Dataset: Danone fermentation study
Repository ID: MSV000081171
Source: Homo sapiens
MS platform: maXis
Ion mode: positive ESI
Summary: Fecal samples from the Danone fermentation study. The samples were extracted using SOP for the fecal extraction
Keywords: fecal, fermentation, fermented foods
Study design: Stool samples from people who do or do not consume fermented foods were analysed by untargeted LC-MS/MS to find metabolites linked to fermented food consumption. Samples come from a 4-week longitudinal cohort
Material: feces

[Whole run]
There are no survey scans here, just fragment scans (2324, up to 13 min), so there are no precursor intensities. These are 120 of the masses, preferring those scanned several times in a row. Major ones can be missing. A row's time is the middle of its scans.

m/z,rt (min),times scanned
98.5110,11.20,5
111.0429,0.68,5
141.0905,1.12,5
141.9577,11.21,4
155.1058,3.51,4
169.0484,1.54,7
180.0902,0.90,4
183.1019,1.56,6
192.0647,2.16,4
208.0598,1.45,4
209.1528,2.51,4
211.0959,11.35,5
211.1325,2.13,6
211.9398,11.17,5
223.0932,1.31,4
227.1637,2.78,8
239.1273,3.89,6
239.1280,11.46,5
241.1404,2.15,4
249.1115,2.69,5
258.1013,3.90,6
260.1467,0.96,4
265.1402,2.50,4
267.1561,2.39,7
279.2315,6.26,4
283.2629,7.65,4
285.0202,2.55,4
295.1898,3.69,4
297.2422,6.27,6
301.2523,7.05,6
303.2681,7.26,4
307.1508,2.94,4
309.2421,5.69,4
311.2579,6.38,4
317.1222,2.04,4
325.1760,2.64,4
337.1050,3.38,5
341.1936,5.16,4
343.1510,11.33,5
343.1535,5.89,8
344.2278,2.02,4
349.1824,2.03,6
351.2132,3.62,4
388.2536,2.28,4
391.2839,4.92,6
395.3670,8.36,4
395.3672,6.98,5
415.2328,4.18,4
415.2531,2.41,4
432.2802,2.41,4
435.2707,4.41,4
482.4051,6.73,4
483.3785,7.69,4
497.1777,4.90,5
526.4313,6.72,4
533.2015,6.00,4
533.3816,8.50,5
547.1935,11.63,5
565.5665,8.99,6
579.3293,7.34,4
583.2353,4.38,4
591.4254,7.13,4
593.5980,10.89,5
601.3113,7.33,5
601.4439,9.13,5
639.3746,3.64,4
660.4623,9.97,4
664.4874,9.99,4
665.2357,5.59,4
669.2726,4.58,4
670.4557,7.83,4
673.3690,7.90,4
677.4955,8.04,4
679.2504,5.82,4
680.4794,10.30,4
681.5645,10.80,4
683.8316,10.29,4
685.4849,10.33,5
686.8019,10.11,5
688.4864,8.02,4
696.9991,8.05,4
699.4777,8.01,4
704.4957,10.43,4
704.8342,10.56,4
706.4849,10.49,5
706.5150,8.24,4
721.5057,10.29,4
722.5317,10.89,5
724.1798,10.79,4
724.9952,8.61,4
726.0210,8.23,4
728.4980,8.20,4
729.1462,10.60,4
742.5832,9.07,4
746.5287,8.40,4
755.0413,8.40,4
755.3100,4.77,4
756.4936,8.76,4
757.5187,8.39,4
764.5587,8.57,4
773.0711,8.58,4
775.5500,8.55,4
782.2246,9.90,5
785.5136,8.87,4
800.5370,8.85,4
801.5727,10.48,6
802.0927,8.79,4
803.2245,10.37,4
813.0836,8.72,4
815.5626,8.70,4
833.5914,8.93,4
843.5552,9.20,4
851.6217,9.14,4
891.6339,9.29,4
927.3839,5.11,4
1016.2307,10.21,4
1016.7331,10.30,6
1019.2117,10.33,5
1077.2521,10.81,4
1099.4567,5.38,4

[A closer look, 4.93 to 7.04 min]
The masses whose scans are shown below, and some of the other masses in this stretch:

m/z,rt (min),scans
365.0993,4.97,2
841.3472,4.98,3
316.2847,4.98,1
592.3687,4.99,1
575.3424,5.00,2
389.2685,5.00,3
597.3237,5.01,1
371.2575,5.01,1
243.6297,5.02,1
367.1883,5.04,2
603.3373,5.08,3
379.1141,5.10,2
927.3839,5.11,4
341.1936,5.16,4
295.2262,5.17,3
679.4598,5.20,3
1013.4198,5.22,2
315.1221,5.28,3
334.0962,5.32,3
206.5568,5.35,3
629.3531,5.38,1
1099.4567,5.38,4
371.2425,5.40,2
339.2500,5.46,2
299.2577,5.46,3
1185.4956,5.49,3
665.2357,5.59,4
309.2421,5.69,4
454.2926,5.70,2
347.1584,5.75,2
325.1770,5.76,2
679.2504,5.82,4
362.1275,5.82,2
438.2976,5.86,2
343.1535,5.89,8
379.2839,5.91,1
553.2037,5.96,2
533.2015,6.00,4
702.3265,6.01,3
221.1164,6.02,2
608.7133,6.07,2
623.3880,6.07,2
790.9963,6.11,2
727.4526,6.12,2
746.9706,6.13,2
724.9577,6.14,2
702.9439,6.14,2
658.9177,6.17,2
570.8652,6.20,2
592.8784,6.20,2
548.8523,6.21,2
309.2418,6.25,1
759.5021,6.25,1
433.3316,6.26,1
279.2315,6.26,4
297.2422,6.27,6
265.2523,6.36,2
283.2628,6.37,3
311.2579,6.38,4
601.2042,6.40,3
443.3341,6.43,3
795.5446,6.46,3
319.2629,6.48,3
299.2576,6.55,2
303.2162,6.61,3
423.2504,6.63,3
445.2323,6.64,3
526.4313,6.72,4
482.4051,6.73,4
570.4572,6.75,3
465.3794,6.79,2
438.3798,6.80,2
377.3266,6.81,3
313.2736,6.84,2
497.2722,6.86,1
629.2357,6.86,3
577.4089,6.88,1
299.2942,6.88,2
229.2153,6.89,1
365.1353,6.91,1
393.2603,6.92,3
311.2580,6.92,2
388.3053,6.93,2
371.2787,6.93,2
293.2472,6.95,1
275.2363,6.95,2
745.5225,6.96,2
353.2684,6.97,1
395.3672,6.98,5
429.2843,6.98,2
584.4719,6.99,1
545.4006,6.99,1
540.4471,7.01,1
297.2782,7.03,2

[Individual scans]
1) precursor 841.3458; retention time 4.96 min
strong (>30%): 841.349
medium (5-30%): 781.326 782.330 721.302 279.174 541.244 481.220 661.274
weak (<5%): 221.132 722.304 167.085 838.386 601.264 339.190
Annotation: Tentative composition C38H58NaO19+. A better scan would help confirm this. Confidence 0.81.
Peak assignments: 841.349: C38H58NaO19+ (precursor); 541.244: C21H42NaO14+; 481.220: C26H34NaO7+; 279.174: C20H23O+; 221.132: C17H17+; 167.085: C13H11+

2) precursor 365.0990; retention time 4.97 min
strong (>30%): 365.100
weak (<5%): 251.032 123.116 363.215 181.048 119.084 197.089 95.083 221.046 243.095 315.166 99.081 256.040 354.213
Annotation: Tentative composition C19H18NaO6+.

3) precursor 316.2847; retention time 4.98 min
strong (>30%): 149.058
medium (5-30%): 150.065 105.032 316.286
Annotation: Tentative composition C18H38NO3+. A better scan would help confirm this.

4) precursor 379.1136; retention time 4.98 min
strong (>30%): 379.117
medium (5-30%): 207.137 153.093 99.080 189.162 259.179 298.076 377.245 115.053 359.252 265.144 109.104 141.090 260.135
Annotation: Tentative composition C20H20NaO6+. A better scan would help confirm this.

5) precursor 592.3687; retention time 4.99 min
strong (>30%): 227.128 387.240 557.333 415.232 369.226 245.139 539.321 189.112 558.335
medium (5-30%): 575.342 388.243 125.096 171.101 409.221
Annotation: Tentative composition C29H54NO11+.
Peak assignments: 575.342: C29H51O11+ (loss of NH3); 557.333: C29H49O10+ (loss of H2O + NH3); 539.321: C29H47O9+ (loss of 2 H2O + NH3); 415.232: C21H35O8+; 369.226: C20H33O6+; 245.139: C12H21O5+; 227.128: C12H19O4+; 189.112: C9H17O4+; 171.101: C9H15O3+; 125.096: C8H13O+

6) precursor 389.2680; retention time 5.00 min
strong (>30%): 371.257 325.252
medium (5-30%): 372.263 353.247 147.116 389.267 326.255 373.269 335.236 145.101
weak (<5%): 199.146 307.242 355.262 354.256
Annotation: [M+H]+ of C24H36O4; a weak lead is 3,12-Diketocholanic acid, CC(CCC(=O)O)C1CCC2C3CCC4CC(=O)CCC4(C)C3CC(=O)C12C or something close to it. Confidence 0.51. Class: Steroids and steroid derivatives.
Ranked candidates for C24H36O4 [M+H]+: 3,12-Diketocholanic acid, CC(CCC(=O)O)C1CCC2C3CCC4CC(=O)CCC4(C)C3CC(=O)C12C, p=32%; 7,12-Dioxo-5beta-cholan-24-oic acid, CC(CCC(=O)O)C1CCC2C3C(=O)CC4CCCCC4(C)C3CC(=O)C12C, p=5%; none of these, p=63%
Peak assignments: 389.267: C24H37O4+ (precursor); 371.257: C24H35O3+ (loss of H2O); 353.247: C24H33O2+ (loss of 2 H2O); 335.236: C24H31O+ (loss of 3 H2O); 325.252: C23H33O+ (loss of CH2O2 + H2O); 307.242: C23H31+; 147.116: C11H15+; 145.101: C11H13+

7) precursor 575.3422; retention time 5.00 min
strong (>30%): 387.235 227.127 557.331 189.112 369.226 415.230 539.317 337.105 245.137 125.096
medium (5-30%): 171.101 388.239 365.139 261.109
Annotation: Tentative composition C29H51O11+.
Peak assignments: 557.331: C29H49O10+ (loss of H2O); 415.230: C21H35O8+; 387.235: C20H35O7+; 369.226: C20H33O6+; 245.137: C12H21O5+; 227.127: C12H19O4+; 189.112: C9H17O4+; 171.101: C9H15O3+; 125.096: C8H13O+

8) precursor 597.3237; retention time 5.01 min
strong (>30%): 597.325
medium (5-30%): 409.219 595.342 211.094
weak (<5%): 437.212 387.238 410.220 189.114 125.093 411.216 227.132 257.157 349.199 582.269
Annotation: Ion formula C29H50NaO11+; adduct and structure open. Another ion of the same compound would help confirm this.

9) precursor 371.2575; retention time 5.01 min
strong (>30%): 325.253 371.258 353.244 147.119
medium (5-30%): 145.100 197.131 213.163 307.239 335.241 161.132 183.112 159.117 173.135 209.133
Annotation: Elutes with scan 6, and the two masses fit one molecule, C24H36O4, as [M+H]+ there and [M+H-H2O]+ here. So this ion is probably C24H35O3+.
Peak assignments: 371.258: C24H35O3+ (precursor); 325.253: C23H33O+ (loss of CH2O2); 213.163: C16H21+; 209.133: C16H17+; 161.132: C12H17+; 159.117: C12H15+; 145.100: C11H13+

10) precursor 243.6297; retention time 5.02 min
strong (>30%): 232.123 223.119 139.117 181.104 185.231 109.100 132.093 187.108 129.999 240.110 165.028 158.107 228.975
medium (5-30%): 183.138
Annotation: No formula scored well. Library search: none.

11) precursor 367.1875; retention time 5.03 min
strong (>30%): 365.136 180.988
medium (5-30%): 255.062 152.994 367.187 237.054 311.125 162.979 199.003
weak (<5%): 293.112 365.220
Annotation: Tentative composition C16H32O7P+. A better scan would help confirm this. Much of the strong signal is not assigned to this ion.

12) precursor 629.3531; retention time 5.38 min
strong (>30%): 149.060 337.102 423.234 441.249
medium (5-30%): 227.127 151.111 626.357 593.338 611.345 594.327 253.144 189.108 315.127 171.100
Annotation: Ion C31H46FN8O5+; neutral C31H45FN8O5, RDBE 13; structure open.
Peak assignments: 611.345: C31H44FN8O4+ (loss of H2O); 593.338: C31H42FN8O3+ (loss of 2 H2O); 315.127: C21H16FN2+; 189.108: C13H14F+; 149.060: C9H9O2+

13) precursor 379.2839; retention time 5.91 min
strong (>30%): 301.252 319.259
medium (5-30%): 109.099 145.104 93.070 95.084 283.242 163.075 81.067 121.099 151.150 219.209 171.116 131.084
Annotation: Ion formula C23H39O4+; adduct and structure open. Confidence 0.93.
Peak assignments: 301.252: C21H33O+ (loss of C2H6O3); 283.242: C21H31+; 219.209: C16H27+; 171.116: C13H15+; 163.075: C10H11O2+; 93.070: C7H9+

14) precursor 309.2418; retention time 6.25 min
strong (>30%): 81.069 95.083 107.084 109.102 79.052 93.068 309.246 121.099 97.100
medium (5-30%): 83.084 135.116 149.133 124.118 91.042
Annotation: Ion formula C19H33O3+; adduct and structure open. A better scan would help confirm this. Much of the strong signal is not assigned to this ion.

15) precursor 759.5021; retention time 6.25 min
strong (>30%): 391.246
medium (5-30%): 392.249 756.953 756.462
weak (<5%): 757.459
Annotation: Tentative composition C42H72NaO10+. Confidence 0.76.

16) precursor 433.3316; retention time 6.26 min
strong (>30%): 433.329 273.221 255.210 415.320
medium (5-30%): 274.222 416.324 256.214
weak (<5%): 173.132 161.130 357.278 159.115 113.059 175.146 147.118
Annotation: Likely formula C27H44O4 ([M+H]+, ion C27H45O4+). Confidence 0.96.
Peak assignments: 433.329: C27H45O4+ (precursor); 415.320: C27H43O3+ (loss of H2O); 357.278: C24H37O2+ (loss of C3H8O2); 273.221: C19H29O+; 255.210: C19H27+; 173.132: C13H17+; 113.059: C6H9O2+

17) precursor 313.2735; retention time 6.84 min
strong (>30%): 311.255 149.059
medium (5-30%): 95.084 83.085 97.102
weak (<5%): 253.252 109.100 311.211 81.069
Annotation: Tentative composition C19H37O3+. A better scan would help confirm this.

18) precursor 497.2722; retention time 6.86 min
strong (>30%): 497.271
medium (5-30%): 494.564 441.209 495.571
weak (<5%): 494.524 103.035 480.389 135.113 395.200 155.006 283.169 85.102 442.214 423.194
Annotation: Tentative composition C28H42NaO4S+. A better scan would help confirm this.

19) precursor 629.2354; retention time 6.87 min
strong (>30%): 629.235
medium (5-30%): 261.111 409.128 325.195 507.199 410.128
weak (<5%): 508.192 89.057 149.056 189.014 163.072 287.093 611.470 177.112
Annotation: Tentative composition C34H38NaO10+. Confidence 0.65.
Peak assignments: 629.235: C34H38NaO10+ (precursor); 409.128: C23H21O7+; 325.195: C25H25+; 163.072: C8H12NaO2+

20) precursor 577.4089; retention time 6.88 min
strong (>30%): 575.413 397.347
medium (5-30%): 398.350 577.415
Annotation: Tentative composition C34H57O7+. A better scan would help confirm this. Much of the strong signal is not assigned to this ion.

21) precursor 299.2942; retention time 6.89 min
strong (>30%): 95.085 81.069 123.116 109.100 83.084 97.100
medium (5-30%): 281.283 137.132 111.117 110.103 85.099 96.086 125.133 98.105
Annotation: Ion formula C19H39O2+; adduct and structure open. A better scan would help confirm this. Confidence 0.92.
Peak assignments: 281.283: C19H37O+ (loss of H2O); 137.132: C10H17+; 125.133: C9H17+; 123.116: C9H15+; 111.117: C8H15+; 95.085: C7H11+

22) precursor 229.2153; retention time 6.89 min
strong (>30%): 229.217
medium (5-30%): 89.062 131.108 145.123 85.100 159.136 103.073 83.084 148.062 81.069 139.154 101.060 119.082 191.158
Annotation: Tentative composition C14H29O2+.

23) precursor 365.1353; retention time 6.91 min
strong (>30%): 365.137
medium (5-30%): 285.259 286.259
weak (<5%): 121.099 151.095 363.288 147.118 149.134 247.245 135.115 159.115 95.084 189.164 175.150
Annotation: Tentative composition C20H22NaO5+.

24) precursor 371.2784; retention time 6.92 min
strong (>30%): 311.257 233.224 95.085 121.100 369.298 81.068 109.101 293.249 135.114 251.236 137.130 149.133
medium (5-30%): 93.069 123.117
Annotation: Tentative composition C21H39O5+. A better scan would help confirm this.

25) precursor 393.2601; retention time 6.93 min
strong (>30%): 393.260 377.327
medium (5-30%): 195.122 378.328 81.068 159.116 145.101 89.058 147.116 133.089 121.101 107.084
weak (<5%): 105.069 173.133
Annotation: Tentative composition C21H38NaO5+. Another ion of the same compound would help confirm this.

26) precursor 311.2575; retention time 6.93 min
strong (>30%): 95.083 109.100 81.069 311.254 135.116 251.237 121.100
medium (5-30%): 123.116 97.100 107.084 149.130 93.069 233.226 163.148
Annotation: Neutral losses: C2H4O2 to 251.237. Low-mass fragments fit 163.148 C12H19+, 135.116 C10H15+, 123.116 C9H15+, 121.100 C9H13+, 97.100 C7H13+, 81.069 C6H9+. No formula scored well. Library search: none.

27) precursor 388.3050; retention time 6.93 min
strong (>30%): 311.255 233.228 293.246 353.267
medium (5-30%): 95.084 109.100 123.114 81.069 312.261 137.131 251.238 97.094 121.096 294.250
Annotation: Neutral losses: H2O + NH3 to 353.267. Low-mass fragments fit 81.069 C6H9+. No formula scored well. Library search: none.

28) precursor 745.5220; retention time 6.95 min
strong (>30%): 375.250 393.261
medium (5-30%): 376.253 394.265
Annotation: Formula candidates: C37H78O12P+, score 0.14. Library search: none.

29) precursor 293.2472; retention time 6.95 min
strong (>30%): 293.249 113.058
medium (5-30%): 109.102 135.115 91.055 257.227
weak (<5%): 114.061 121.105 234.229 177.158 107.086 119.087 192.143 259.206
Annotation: Tentative composition C19H33O2+.

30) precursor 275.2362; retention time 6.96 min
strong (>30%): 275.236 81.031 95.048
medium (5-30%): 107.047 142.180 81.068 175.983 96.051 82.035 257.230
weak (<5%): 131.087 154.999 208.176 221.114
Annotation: Tentative composition C19H31O+.

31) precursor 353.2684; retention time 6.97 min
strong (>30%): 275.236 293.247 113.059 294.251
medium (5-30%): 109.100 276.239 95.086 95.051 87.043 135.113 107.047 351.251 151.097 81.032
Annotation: Tentative composition C21H37O4+. The call may need more than this one scan. Confidence 0.64.
Ranked candidates for C21H36O4 [M+H]+: Persenone C, CCC=CCCCCCCCCCC=CC(=O)CC(O)COC(C)=O, p=23%; none of these, p=77%
Peak assignments: 293.247: C19H33O2+ (loss of C2H4O2); 275.236: C19H31O+ (loss of C2H6O3); 151.097: C6H15O4+; 113.059: C6H9O2+; 95.086: C7H11+; 87.043: C4H7O2+

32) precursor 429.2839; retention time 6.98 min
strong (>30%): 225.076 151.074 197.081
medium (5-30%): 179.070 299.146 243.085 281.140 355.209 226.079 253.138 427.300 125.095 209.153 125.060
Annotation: Likely formula C23H40O7 ([M+H]+, ion C23H41O7+). A better scan would help confirm this. Confidence 0.89.
Peak assignments: 355.209: C19H31O6+ (loss of C4H10O); 243.085: C11H15O6+; 225.076: C11H13O5+; 209.153: C13H21O2+; 197.081: C10H13O4+; 179.070: C10H11O3+; 125.060: C7H9O2+

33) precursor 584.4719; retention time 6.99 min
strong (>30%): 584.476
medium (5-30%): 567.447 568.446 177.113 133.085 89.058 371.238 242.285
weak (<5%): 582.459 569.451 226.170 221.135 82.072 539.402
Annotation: Tentative composition C30H66NO9+.

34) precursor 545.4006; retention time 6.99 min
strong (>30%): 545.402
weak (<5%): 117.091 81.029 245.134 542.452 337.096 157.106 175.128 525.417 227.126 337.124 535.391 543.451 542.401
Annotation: Tentative composition C28H58NaO8+. Another ion of the same compound would help confirm this.

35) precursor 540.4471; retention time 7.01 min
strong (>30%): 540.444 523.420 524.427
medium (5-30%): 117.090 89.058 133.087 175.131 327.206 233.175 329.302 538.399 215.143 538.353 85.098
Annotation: Tentative composition C28H62NO8+.

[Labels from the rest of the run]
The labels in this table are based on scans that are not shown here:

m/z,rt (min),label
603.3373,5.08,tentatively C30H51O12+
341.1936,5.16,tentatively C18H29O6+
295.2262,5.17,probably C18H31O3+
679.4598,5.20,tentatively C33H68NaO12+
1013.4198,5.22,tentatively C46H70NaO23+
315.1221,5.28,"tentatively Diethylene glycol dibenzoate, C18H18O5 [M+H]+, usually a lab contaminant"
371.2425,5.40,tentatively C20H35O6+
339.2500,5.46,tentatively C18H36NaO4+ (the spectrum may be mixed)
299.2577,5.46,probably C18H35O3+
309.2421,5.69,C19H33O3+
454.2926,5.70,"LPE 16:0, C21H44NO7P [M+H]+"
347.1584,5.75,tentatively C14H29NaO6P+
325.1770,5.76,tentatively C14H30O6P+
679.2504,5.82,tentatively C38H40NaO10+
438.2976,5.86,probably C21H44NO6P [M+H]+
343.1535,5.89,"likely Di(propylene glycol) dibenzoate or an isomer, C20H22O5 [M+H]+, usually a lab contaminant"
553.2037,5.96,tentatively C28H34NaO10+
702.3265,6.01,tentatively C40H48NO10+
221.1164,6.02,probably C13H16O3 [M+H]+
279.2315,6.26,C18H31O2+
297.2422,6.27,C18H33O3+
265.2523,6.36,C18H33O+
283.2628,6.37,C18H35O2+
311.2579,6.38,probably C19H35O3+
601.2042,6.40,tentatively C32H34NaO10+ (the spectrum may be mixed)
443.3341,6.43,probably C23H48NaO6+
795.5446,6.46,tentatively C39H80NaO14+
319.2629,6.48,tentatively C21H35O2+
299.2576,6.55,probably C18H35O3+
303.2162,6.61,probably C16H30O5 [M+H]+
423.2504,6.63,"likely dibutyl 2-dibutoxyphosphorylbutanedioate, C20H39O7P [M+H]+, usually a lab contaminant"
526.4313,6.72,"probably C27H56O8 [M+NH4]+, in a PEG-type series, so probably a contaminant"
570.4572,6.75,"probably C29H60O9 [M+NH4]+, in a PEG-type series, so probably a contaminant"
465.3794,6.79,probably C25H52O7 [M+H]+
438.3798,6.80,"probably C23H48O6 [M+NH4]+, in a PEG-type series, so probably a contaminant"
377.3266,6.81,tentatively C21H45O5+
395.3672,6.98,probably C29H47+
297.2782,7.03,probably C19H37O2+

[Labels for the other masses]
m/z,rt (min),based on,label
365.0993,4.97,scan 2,tentatively C19H18NaO6+
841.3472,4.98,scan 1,tentatively C38H58NaO19+
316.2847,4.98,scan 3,tentatively C18H38NO3+
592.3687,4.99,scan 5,tentatively C29H54NO11+
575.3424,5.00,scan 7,tentatively C29H51O11+
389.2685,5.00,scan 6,"tentatively 3,12-Diketocholanic acid or an isomer, C24H36O4 [M+H]+"
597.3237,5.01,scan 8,probably C29H50NaO11+
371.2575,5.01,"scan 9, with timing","probably [M+H-H2O]+ of the molecule that gives 389.2685 (tentatively 3,12-Diketocholanic acid or an isomer)"
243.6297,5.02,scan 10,unassigned
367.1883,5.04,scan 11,tentatively C16H32O7P+ (the spectrum may be mixed)
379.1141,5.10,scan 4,tentatively C20H20NaO6+
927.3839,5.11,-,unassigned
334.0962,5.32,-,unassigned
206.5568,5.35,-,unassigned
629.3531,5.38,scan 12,C31H46FN8O5+
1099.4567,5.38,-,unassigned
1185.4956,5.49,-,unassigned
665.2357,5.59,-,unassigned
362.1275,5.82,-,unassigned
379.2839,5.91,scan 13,C23H39O4+
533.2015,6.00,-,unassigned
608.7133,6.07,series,"probably a PEG-type polymer or detergent, in a series 44.026 Da apart in neutral mass"
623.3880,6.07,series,"probably a PEG-type polymer or detergent, in a series 44.026 Da apart in neutral mass"
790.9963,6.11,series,"probably a PEG-type polymer or detergent, in a series 44.026 Da apart in neutral mass"
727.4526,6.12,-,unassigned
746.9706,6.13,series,"probably a PEG-type polymer or detergent, in a series 44.026 Da apart in neutral mass"
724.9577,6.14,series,"probably a PEG-type polymer or detergent, in a series 44.026 Da apart in neutral mass"
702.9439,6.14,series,"probably a PEG-type polymer or detergent, in a series 44.026 Da apart in neutral mass"
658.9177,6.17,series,"probably a PEG-type polymer or detergent, in a series 44.026 Da apart in neutral mass"
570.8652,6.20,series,"probably a PEG-type polymer or detergent, in a series 44.026 Da apart in neutral mass"
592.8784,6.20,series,"probably a PEG-type polymer or detergent, in a series 44.026 Da apart in neutral mass"
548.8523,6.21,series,"probably a PEG-type polymer or detergent, in a series 44.026 Da apart in neutral mass"
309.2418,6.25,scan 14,probably C19H33O3+ (the spectrum may be mixed)
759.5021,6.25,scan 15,tentatively C42H72NaO10+
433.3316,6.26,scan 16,probably C27H44O4 [M+H]+
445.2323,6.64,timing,"probably [M+Na]+ of the molecule that gives 423.2504 (likely dibutyl 2-dibutoxyphosphorylbutanedioate), usually a lab contaminant"
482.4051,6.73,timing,probably [M+NH4]+ of the molecule that gives 465.3794 (C25H52O7)
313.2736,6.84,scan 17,tentatively C19H37O3+
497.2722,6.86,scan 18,tentatively C28H42NaO4S+
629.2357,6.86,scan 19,tentatively C34H38NaO10+
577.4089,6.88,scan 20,tentatively C34H57O7+ (the spectrum may be mixed)
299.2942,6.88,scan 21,probably C19H39O2+
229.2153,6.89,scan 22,tentatively C14H29O2+
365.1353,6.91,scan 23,tentatively C20H22NaO5+
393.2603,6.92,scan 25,tentatively C21H38NaO5+
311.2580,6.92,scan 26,unassigned
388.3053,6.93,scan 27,unassigned
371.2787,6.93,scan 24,tentatively C21H39O5+
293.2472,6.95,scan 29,tentatively C19H33O2+
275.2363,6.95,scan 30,tentatively C19H31O+
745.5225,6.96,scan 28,unassigned
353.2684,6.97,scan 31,tentatively C21H37O4+
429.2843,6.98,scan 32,probably C23H40O7 [M+H]+
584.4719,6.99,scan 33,tentatively C30H66NO9+
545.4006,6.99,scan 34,tentatively C28H58NaO8+
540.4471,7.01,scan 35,tentatively C28H62NO8+

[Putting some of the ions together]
- At 5.00 min, 2 masses probably come from one molecule, tentatively 3,12-Diketocholanic acid or an isomer (C24H36O4): 389.2685 [M+H]+ and 371.2575 [M+H-H2O]+.
- At 6.63 min, 2 masses probably come from one molecule, likely dibutyl 2-dibutoxyphosphorylbutanedioate (C20H39O7P), usually a lab contaminant: 423.2504 [M+H]+ and 445.2323 [M+Na]+.
- At 6.79 min, 2 masses probably come from one molecule, C25H52O7: 465.3794 [M+H]+ and 482.4051 [M+NH4]+.